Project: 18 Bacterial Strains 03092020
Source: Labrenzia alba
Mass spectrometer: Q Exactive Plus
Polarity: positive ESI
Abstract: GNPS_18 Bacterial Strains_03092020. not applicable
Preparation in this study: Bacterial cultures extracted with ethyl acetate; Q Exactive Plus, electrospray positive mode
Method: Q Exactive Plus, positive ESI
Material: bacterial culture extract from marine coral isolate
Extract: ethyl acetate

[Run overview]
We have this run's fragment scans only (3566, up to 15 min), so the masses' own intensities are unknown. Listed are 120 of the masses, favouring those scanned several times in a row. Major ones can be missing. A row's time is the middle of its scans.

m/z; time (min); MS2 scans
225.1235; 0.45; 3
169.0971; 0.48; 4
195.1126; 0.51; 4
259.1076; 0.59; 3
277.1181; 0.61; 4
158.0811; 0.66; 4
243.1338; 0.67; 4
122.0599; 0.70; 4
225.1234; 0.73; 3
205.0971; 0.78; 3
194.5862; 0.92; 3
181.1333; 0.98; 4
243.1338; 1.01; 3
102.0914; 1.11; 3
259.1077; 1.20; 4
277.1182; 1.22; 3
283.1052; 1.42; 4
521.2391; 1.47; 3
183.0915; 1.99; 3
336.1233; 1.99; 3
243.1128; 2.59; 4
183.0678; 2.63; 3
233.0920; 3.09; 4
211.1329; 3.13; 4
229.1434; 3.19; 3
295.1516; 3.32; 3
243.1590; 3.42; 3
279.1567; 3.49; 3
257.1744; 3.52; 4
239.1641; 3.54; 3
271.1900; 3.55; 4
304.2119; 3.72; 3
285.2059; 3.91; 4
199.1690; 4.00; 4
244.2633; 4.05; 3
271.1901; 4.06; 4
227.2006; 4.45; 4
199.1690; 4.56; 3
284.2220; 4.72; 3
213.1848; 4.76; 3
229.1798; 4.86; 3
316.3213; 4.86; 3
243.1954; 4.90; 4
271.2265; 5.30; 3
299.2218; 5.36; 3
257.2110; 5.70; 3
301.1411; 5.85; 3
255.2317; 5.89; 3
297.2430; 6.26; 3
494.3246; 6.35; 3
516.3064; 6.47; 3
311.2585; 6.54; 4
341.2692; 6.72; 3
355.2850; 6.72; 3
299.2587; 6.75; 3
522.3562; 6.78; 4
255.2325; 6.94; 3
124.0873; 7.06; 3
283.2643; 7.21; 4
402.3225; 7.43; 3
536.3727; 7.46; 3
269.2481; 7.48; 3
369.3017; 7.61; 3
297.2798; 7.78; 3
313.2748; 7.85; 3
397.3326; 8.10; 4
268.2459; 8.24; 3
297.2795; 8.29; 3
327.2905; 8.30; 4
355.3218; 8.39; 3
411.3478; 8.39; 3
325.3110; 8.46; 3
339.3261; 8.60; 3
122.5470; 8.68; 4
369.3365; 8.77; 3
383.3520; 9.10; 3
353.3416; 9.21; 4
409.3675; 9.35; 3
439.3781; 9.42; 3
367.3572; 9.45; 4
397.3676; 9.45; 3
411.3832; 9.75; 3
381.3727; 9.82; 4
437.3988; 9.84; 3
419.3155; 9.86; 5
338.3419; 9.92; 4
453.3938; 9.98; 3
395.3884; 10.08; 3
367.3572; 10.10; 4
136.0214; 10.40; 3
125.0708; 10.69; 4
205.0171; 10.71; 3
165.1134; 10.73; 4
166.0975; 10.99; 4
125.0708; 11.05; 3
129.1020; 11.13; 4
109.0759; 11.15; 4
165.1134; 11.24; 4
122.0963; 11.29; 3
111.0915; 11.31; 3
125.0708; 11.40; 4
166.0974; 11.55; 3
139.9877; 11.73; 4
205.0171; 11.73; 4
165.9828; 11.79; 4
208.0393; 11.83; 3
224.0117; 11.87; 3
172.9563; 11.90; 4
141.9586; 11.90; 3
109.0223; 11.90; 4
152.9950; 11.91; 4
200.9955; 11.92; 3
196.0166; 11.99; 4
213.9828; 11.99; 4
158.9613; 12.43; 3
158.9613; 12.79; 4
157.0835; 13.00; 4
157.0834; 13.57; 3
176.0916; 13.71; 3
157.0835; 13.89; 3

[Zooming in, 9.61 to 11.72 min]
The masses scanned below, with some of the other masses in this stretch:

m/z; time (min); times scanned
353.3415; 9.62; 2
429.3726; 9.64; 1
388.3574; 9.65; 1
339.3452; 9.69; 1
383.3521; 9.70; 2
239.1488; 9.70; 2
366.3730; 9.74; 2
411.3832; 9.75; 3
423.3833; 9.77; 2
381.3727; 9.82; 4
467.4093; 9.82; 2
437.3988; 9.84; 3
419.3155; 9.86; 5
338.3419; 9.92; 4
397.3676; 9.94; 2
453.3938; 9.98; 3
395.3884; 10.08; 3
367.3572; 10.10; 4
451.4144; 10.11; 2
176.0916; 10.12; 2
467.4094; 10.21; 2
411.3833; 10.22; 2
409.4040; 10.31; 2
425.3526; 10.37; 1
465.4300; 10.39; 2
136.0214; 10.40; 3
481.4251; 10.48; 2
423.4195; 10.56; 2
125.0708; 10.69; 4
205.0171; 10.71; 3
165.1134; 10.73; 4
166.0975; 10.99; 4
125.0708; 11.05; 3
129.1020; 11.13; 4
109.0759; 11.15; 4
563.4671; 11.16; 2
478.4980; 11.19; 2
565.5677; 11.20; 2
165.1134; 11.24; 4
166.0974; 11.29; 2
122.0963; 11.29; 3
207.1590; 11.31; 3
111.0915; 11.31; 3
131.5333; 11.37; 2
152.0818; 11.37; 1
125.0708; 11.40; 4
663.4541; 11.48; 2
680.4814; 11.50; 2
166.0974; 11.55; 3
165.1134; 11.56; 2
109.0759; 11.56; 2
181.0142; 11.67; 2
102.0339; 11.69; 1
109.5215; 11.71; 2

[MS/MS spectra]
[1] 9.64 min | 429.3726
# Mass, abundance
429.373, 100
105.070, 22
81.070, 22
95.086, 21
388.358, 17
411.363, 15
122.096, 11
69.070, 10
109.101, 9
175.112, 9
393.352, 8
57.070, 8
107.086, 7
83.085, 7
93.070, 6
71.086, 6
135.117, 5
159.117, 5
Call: C29H49O2+; most likely C29H48O2 as [M+H]+. No structure assigned.
Ranked candidates for C29H48O2 [M+H]+:
- 6alpha-hydroxystigmast-4-en-3-one, CCC(CCC(C)C1CCC2C3CC(O)C4=CC(=O)CCC4(C)C3CCC12C)C(C)C: 0.28
- CCC(CCC(C)C1CCC2C3C(=O)C=C4CC(O)CCC4(C)C3CCC12C)C(C)C: 0.18
- 1alpha-Hydroxyvitamin D5, C=C1C(=CC=C2CCCC3(C)C2CCC3C(C)CCC(CC)C(C)C)CC(O)CC1O: 0.07
- none of these: 0.47
Annotated peaks:
- 57.070 C4H9+
- 69.070 C5H9+
- 71.086 C5H11+
- 81.070 C6H9+
- 83.085 C6H11+
- 93.070 C7H9+
- 95.086 C7H11+
- 105.070 C8H9+
- 107.086 C8H11+
- 109.101 C8H13+
- 135.117 C10H15+
- 159.117 C12H15+
- 175.112 C12H15O+
- 393.352 C29H45+ (2 H2O lost)
- 411.363 C29H47O+ (H2O lost)
- 429.373 C29H49O2+ (precursor)

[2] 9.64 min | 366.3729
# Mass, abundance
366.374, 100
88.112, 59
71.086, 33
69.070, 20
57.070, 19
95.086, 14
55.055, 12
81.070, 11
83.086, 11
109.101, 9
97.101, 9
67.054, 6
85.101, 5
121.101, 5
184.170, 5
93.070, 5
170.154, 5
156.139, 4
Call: C24H48NO+; most likely C24H47NO as [M+H]+. No structure assigned.
Ranked candidates for C24H47NO [M+H]+:
- amylamine-C19:1, CCCCCCCCC=CCCCCCCCCC(=O)NCCCCC: 0.28
- none of these: 0.72
Annotated peaks:
- 55.055 C4H7+
- 57.070 C4H9+
- 67.054 C5H7+
- 69.070 C5H9+
- 71.086 C5H11+
- 81.070 C6H9+
- 83.086 C6H11+
- 85.101 C6H13+
- 88.112 C5H14N+
- 93.070 C7H9+
- 95.086 C7H11+
- 97.101 C7H13+
- 109.101 C8H13+
- 121.101 C9H13+
- 156.139 C9H18NO+
- 170.154 C10H20NO+ (C14H28 lost)
- 184.170 C11H22NO+ (C13H26 lost)
- 366.374 C24H48NO+ (precursor)

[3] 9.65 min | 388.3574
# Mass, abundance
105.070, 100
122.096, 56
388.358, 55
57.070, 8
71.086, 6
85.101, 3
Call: C26H45NO, [M+H]+, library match (level 2). SMILES CCCCCCCCCCCCCCCCCC(=O)NCCc1ccccc1 Chain, branch and double-bond positions are not determined.
Annotated peaks:
- 57.070 C4H9+
- 71.086 C5H11+
- 85.101 C6H13+
- 105.070 C8H9+
- 122.096 C8H12N+
- 388.358 C26H46NO+ (precursor)

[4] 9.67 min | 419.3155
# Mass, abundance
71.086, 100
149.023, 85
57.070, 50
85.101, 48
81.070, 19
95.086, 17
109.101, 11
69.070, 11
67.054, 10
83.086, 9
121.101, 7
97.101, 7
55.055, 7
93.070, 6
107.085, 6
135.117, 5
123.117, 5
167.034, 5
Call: Ion formula C26H43O4+; adduct and structure open.
Annotated peaks:
- 55.055 C4H7+
- 57.070 C4H9+
- 67.054 C5H7+
- 69.070 C5H9+
- 71.086 C5H11+
- 81.070 C6H9+
- 83.086 C6H11+
- 85.101 C6H13+
- 93.070 C7H9+
- 95.086 C7H11+
- 97.101 C7H13+
- 107.085 C8H11+
- 109.101 C8H13+
- 121.101 C9H13+
- 123.117 C9H15+
- 135.117 C10H15+
- 149.023 C8H5O3+
- 167.034 C8H7O4+

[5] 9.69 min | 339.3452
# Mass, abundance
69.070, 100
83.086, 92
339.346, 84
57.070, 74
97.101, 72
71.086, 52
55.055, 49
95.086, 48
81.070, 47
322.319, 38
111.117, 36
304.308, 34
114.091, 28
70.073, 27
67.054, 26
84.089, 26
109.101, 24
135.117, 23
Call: Tentatively the lipid FA 22:1 amide (C22H43NO, [M+H]+). What was isolated is the M+1 isotope of that ion.

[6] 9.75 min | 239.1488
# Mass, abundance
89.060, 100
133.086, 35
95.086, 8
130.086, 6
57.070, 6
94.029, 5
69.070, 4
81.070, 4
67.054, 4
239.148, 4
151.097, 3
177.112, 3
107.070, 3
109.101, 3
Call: [M+H]+ of C10H22O6, probably pentaethylene glycol, OCCOCCOCCOCCOCCO.
Ranked candidates for C10H22O6 [M+H]+:
- pentaethylene glycol, OCCOCCOCCOCCOCCO: 0.86
- none of these: 0.14
Annotated peaks:
- 57.070 C4H9+ (C6H14O6 lost)
- 69.070 C5H9+
- 81.070 C6H9+
- 89.060 C4H9O2+ (*CCOCCO)
- 95.086 C7H11+
- 133.086 C6H13O3+ (*CCOCCOCCO)
- 239.148 C10H23O6+ (precursor)

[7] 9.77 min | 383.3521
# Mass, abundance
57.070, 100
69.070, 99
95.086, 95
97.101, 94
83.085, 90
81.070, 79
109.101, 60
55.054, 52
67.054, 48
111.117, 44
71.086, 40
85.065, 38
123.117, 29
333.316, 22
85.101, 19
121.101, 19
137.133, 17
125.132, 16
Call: Ion formula C24H47O3+; adduct and structure open.
Annotated peaks:
- 55.054 C4H7+
- 57.070 C4H9+
- 67.054 C5H7+
- 69.070 C5H9+
- 71.086 C5H11+
- 81.070 C6H9+
- 83.085 C6H11+
- 85.065 C5H9O+
- 85.101 C6H13+
- 95.086 C7H11+
- 97.101 C7H13+
- 109.101 C8H13+
- 111.117 C8H15+
- 121.101 C9H13+
- 123.117 C9H15+
- 125.132 C9H17+
- 137.133 C10H17+
- 333.316 C23H41O+

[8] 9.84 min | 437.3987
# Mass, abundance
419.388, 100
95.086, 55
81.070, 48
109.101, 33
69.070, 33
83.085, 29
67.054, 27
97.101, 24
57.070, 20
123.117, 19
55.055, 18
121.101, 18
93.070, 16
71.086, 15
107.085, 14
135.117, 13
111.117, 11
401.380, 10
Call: Ion formula C28H53O3+; adduct and structure open.
Annotated peaks:
- 55.055 C4H7+
- 57.070 C4H9+
- 67.054 C5H7+
- 69.070 C5H9+
- 71.086 C5H11+
- 81.070 C6H9+
- 83.085 C6H11+
- 93.070 C7H9+
- 95.086 C7H11+
- 97.101 C7H13+
- 107.085 C8H11+
- 109.101 C8H13+
- 111.117 C8H15+
- 121.101 C9H13+
- 123.117 C9H15+
- 135.117 C10H15+
- 401.380 C28H49O+ (2 H2O lost)
- 419.388 C28H51O2+ (H2O lost)

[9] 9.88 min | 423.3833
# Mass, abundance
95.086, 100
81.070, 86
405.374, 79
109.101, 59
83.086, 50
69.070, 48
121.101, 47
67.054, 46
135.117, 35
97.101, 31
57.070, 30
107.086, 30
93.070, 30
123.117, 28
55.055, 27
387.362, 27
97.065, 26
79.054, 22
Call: Ion formula C27H51O3+; adduct and structure open. Class: Fatty Acyls.
Annotated peaks:
- 55.055 C4H7+
- 57.070 C4H9+
- 67.054 C5H7+
- 69.070 C5H9+
- 79.054 C6H7+
- 81.070 C6H9+
- 83.086 C6H11+
- 93.070 C7H9+
- 95.086 C7H11+
- 97.065 C6H9O+
- 97.101 C7H13+
- 107.086 C8H11+
- 109.101 C8H13+
- 121.101 C9H13+
- 123.117 C9H15+
- 135.117 C10H15+
- 387.362 C27H47O+ (2 H2O lost)
- 405.374 C27H49O2+ (H2O lost)

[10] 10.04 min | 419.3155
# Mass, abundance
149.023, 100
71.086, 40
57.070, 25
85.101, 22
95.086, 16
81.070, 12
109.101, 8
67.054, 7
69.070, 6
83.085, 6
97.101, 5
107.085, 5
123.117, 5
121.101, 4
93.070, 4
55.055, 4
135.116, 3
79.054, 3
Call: Ion formula C26H43O4+; adduct and structure open.
Annotated peaks:
- 55.055 C4H7+
- 57.070 C4H9+
- 67.054 C5H7+
- 69.070 C5H9+
- 71.086 C5H11+
- 81.070 C6H9+
- 83.085 C6H11+
- 85.101 C6H13+
- 93.070 C7H9+
- 95.086 C7H11+
- 97.101 C7H13+
- 107.085 C8H11+
- 109.101 C8H13+
- 121.101 C9H13+
- 123.117 C9H15+
- 149.023 C8H5O3+

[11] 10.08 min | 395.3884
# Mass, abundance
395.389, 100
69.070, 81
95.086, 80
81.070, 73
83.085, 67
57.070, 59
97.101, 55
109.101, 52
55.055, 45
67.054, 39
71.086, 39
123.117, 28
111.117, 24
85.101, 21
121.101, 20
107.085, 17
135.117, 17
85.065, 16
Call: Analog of FA 22:1; mass difference +56.0626, +C4H8. That gives C26H50O2 ([M+H]+). Reads as C4H8 more (longer chain).
Annotated peaks:
- 55.055 C4H7+
- 57.070 C4H9+
- 67.054 C5H7+
- 69.070 C5H9+
- 71.086 C5H11+
- 81.070 C6H9+
- 83.085 C6H11+
- 85.065 C5H9O+
- 85.101 C6H13+
- 95.086 C7H11+
- 97.101 C7H13+
- 107.085 C8H11+
- 109.101 C8H13+
- 111.117 C8H15+
- 121.101 C9H13+
- 123.117 C9H15+
- 135.117 C10H15+
- 395.389 C26H51O2+ (precursor)

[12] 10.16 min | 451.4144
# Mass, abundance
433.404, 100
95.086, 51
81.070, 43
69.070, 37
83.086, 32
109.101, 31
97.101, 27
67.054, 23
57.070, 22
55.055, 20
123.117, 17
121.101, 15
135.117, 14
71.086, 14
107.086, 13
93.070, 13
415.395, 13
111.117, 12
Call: Ion formula C29H55O3+; adduct and structure open.
Annotated peaks:
- 55.055 C4H7+
- 57.070 C4H9+
- 67.054 C5H7+
- 69.070 C5H9+
- 71.086 C5H11+
- 81.070 C6H9+
- 83.086 C6H11+
- 93.070 C7H9+
- 95.086 C7H11+
- 97.101 C7H13+
- 107.086 C8H11+
- 109.101 C8H13+
- 111.117 C8H15+
- 121.101 C9H13+
- 123.117 C9H15+
- 135.117 C10H15+
- 415.395 C29H51O+ (2 H2O lost)
- 433.404 C29H53O2+ (H2O lost)

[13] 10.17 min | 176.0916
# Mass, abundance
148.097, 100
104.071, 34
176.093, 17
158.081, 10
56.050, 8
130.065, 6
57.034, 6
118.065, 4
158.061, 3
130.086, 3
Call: C7H14NO4+; most likely C7H13NO4 as [M+H]+. No structure assigned.
Ranked candidates for C7H13NO4 [M+H]+:
- O=C1OCCC1NCC(O)CO (in silico): 0.06
- O=C1OCCC1NC(CO)CO (in silico): 0.05
- 5,5-bis(hydroxymethyl)-3-methylmorpholin-2-one, CC1NC(CO)(CO)COC1=O: 0.04
- none of these: 0.85
Annotated peaks:
- 56.050 C3H6N+ (C4H8O4 lost)
- 57.034 C3H5O+ (C4H9NO3 lost)
- 104.071 C4H10NO2+ (C3H4O2 lost)
- 148.097 C6H14NO3+ (CO lost)
- 158.081 C7H12NO3+ (H2O lost)
- 176.093 C7H14NO4+ (precursor)

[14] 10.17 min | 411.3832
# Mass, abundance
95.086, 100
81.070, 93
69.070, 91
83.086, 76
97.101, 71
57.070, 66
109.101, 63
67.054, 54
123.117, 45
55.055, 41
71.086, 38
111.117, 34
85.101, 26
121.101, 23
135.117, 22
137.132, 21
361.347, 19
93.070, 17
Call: Ion formula C26H51O3+; adduct and structure open.
Annotated peaks:
- 55.055 C4H7+
- 57.070 C4H9+
- 67.054 C5H7+
- 69.070 C5H9+
- 71.086 C5H11+
- 81.070 C6H9+
- 83.086 C6H11+
- 85.101 C6H13+
- 93.070 C7H9+
- 95.086 C7H11+
- 97.101 C7H13+
- 109.101 C8H13+
- 111.117 C8H15+
- 121.101 C9H13+
- 123.117 C9H15+
- 135.117 C10H15+
- 137.132 C10H17+
- 361.347 C25H45O+

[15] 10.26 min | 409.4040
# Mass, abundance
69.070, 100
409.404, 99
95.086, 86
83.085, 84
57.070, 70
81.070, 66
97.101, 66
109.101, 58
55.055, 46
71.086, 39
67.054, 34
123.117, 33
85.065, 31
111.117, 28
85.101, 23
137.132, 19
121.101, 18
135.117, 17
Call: C27H53O2+; most likely C27H52O2 as [M+H]+. No structure assigned.
Annotated peaks:
- 55.055 C4H7+
- 57.070 C4H9+
- 67.054 C5H7+
- 69.070 C5H9+
- 71.086 C5H11+
- 81.070 C6H9+
- 83.085 C6H11+
- 85.065 C5H9O+
- 85.101 C6H13+
- 95.086 C7H11+
- 97.101 C7H13+
- 109.101 C8H13+
- 111.117 C8H15+
- 121.101 C9H13+
- 123.117 C9H15+
- 135.117 C10H15+
- 137.132 C10H17+
- 409.404 C27H53O2+ (precursor)

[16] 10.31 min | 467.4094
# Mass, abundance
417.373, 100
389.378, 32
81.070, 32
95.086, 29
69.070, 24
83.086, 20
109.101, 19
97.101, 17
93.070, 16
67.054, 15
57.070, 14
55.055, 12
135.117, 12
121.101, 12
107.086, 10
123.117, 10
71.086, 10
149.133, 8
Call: C29H55O4+; most likely C29H54O4 as [M+H]+. No structure assigned.
Annotated peaks:
- 55.055 C4H7+
- 57.070 C4H9+
- 67.054 C5H7+
- 69.070 C5H9+
- 71.086 C5H11+
- 81.070 C6H9+
- 83.086 C6H11+
- 93.070 C7H9+
- 95.086 C7H11+
- 97.101 C7H13+
- 107.086 C8H11+
- 109.101 C8H13+
- 121.101 C9H13+
- 123.117 C9H15+
- 135.117 C10H15+
- 149.133 C11H17+
- 389.378 C27H49O+ (C2H6O3 lost)
- 417.373 C28H49O2+

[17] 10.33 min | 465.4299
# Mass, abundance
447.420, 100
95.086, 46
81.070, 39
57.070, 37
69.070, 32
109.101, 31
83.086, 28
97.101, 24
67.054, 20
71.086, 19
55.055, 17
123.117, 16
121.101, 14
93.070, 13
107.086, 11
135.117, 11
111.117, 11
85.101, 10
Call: Ion formula C30H57O3+; adduct and structure open. Class: Fatty Acyls.
Annotated peaks:
- 55.055 C4H7+
- 57.070 C4H9+
- 67.054 C5H7+
- 69.070 C5H9+
- 71.086 C5H11+
- 81.070 C6H9+
- 83.086 C6H11+
- 85.101 C6H13+
- 93.070 C7H9+
- 95.086 C7H11+
- 97.101 C7H13+
- 107.086 C8H11+
- 109.101 C8H13+
- 111.117 C8H15+
- 121.101 C9H13+
- 123.117 C9H15+
- 135.117 C10H15+
- 447.420 C30H55O2+ (H2O lost)

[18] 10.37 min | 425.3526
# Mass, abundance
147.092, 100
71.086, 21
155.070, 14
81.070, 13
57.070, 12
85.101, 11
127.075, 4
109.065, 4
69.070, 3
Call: Tentative formulas, best first: C28H45N2O+, score 0.86. Top candidate: [M+H]+ of C28H44N2O. If C28H45N2O+: assigned ions: 147.092 C9H11N2+, 85.101 C6H13+, 81.070 C6H9+, 71.086 C5H11+, 57.070 C4H9+.

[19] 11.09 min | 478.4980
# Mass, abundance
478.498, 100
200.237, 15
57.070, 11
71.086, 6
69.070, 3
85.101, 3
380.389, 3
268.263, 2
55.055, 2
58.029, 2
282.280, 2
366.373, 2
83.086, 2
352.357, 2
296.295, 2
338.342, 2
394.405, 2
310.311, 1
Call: Tentatively N-[(Z)-octadec-9-enyl]tetradecanamide, CCCCCCCCC=CCCCCCCCCNC(=O)CCCCCCCCCCCCC or a related isomer (C32H63NO, [M+H]+). Class: Fatty Acyls.
Annotated peaks:
- 55.055 C4H7+
- 57.070 C4H9+
- 58.029 C2H4NO+
- 69.070 C5H9+
- 71.086 C5H11+
- 83.086 C6H11+
- 85.101 C6H13+
- 200.237 C13H30N+
- 268.263 C17H34NO+
- 282.280 C18H36NO+ (C14H28 lost)
- 296.295 C19H38NO+ (C13H26 lost)
- 310.311 C20H40NO+ (C12H24 lost)
- 338.342 C22H44NO+ (C10H20 lost)
- 352.357 C23H46NO+ (C9H18 lost)
- 366.373 C24H48NO+ (C8H16 lost)
- 380.389 C25H50NO+ (C7H14 lost)
- 394.405 C26H52NO+ (C6H12 lost)
- 478.498 C32H64NO+ (precursor)

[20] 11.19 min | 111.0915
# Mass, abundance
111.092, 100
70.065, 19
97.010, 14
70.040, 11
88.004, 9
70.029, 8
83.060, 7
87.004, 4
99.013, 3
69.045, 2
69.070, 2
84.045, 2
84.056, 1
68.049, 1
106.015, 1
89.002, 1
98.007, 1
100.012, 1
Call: Ion formula probably C6H11N2+.

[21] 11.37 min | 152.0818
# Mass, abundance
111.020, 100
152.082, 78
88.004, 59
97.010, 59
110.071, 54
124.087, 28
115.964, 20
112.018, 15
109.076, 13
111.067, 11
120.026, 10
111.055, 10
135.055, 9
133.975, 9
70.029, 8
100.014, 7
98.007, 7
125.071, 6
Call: Ion formula probably C7H10N3O+.

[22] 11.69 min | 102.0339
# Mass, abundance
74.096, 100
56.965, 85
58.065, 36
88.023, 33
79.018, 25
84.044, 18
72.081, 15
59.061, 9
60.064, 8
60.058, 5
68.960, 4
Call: Not annotated.

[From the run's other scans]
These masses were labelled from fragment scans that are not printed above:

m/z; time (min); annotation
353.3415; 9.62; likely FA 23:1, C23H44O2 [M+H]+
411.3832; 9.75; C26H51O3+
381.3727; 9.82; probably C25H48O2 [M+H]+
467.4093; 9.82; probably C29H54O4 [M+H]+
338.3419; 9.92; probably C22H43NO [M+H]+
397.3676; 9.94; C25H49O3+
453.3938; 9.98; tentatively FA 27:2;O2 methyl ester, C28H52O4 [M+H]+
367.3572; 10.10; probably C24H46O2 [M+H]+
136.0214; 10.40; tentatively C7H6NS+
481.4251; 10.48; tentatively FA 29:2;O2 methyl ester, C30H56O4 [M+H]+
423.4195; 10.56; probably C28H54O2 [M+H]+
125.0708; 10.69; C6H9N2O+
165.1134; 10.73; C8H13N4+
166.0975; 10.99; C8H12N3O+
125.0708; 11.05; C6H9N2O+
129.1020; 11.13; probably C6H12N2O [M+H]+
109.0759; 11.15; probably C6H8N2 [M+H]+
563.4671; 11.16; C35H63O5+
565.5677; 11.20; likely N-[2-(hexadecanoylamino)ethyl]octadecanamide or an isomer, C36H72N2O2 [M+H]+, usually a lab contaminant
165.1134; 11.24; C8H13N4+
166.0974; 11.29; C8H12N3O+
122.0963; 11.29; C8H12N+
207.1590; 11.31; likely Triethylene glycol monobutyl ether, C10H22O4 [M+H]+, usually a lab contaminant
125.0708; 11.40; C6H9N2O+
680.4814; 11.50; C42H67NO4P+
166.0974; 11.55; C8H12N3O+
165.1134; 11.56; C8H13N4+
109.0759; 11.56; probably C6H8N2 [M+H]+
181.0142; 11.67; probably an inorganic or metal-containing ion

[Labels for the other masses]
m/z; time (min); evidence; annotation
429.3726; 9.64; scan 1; probably C29H48O2 [M+H]+
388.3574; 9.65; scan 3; putatively CCCCCCCCCCCCCCCCCC(=O)NCCc1ccccc1 or an isomer, C26H45NO [M+H]+
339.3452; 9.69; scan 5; perhaps an isotope peak of C22H44NO+
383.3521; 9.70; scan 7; C24H47O3+
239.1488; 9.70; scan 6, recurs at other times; likely pentaethylene glycol, C10H22O6 [M+H]+, usually a lab contaminant (perhaps background, or a peak's tail)
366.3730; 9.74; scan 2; probably C24H47NO [M+H]+
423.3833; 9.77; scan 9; C27H51O3+
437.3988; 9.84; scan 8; C28H53O3+
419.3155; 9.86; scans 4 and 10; C26H43O4+
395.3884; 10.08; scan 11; probably C26H50O2 [M+H]+
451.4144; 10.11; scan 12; C29H55O3+
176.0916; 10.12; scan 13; probably C7H13NO4 [M+H]+
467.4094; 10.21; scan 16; probably C29H54O4 [M+H]+
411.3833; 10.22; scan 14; C26H51O3+
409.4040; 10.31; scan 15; probably C27H52O2 [M+H]+
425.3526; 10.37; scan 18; not assigned
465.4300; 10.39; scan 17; C30H57O3+
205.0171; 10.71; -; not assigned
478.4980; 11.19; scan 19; tentatively N-[(Z)-octadec-9-enyl]tetradecanamide or an isomer, C32H63NO [M+H]+
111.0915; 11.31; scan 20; tentatively C6H11N2+
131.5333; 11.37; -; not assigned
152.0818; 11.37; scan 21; tentatively C7H10N3O+
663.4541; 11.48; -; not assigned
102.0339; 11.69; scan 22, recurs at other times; not assigned (perhaps background, or a peak's tail)
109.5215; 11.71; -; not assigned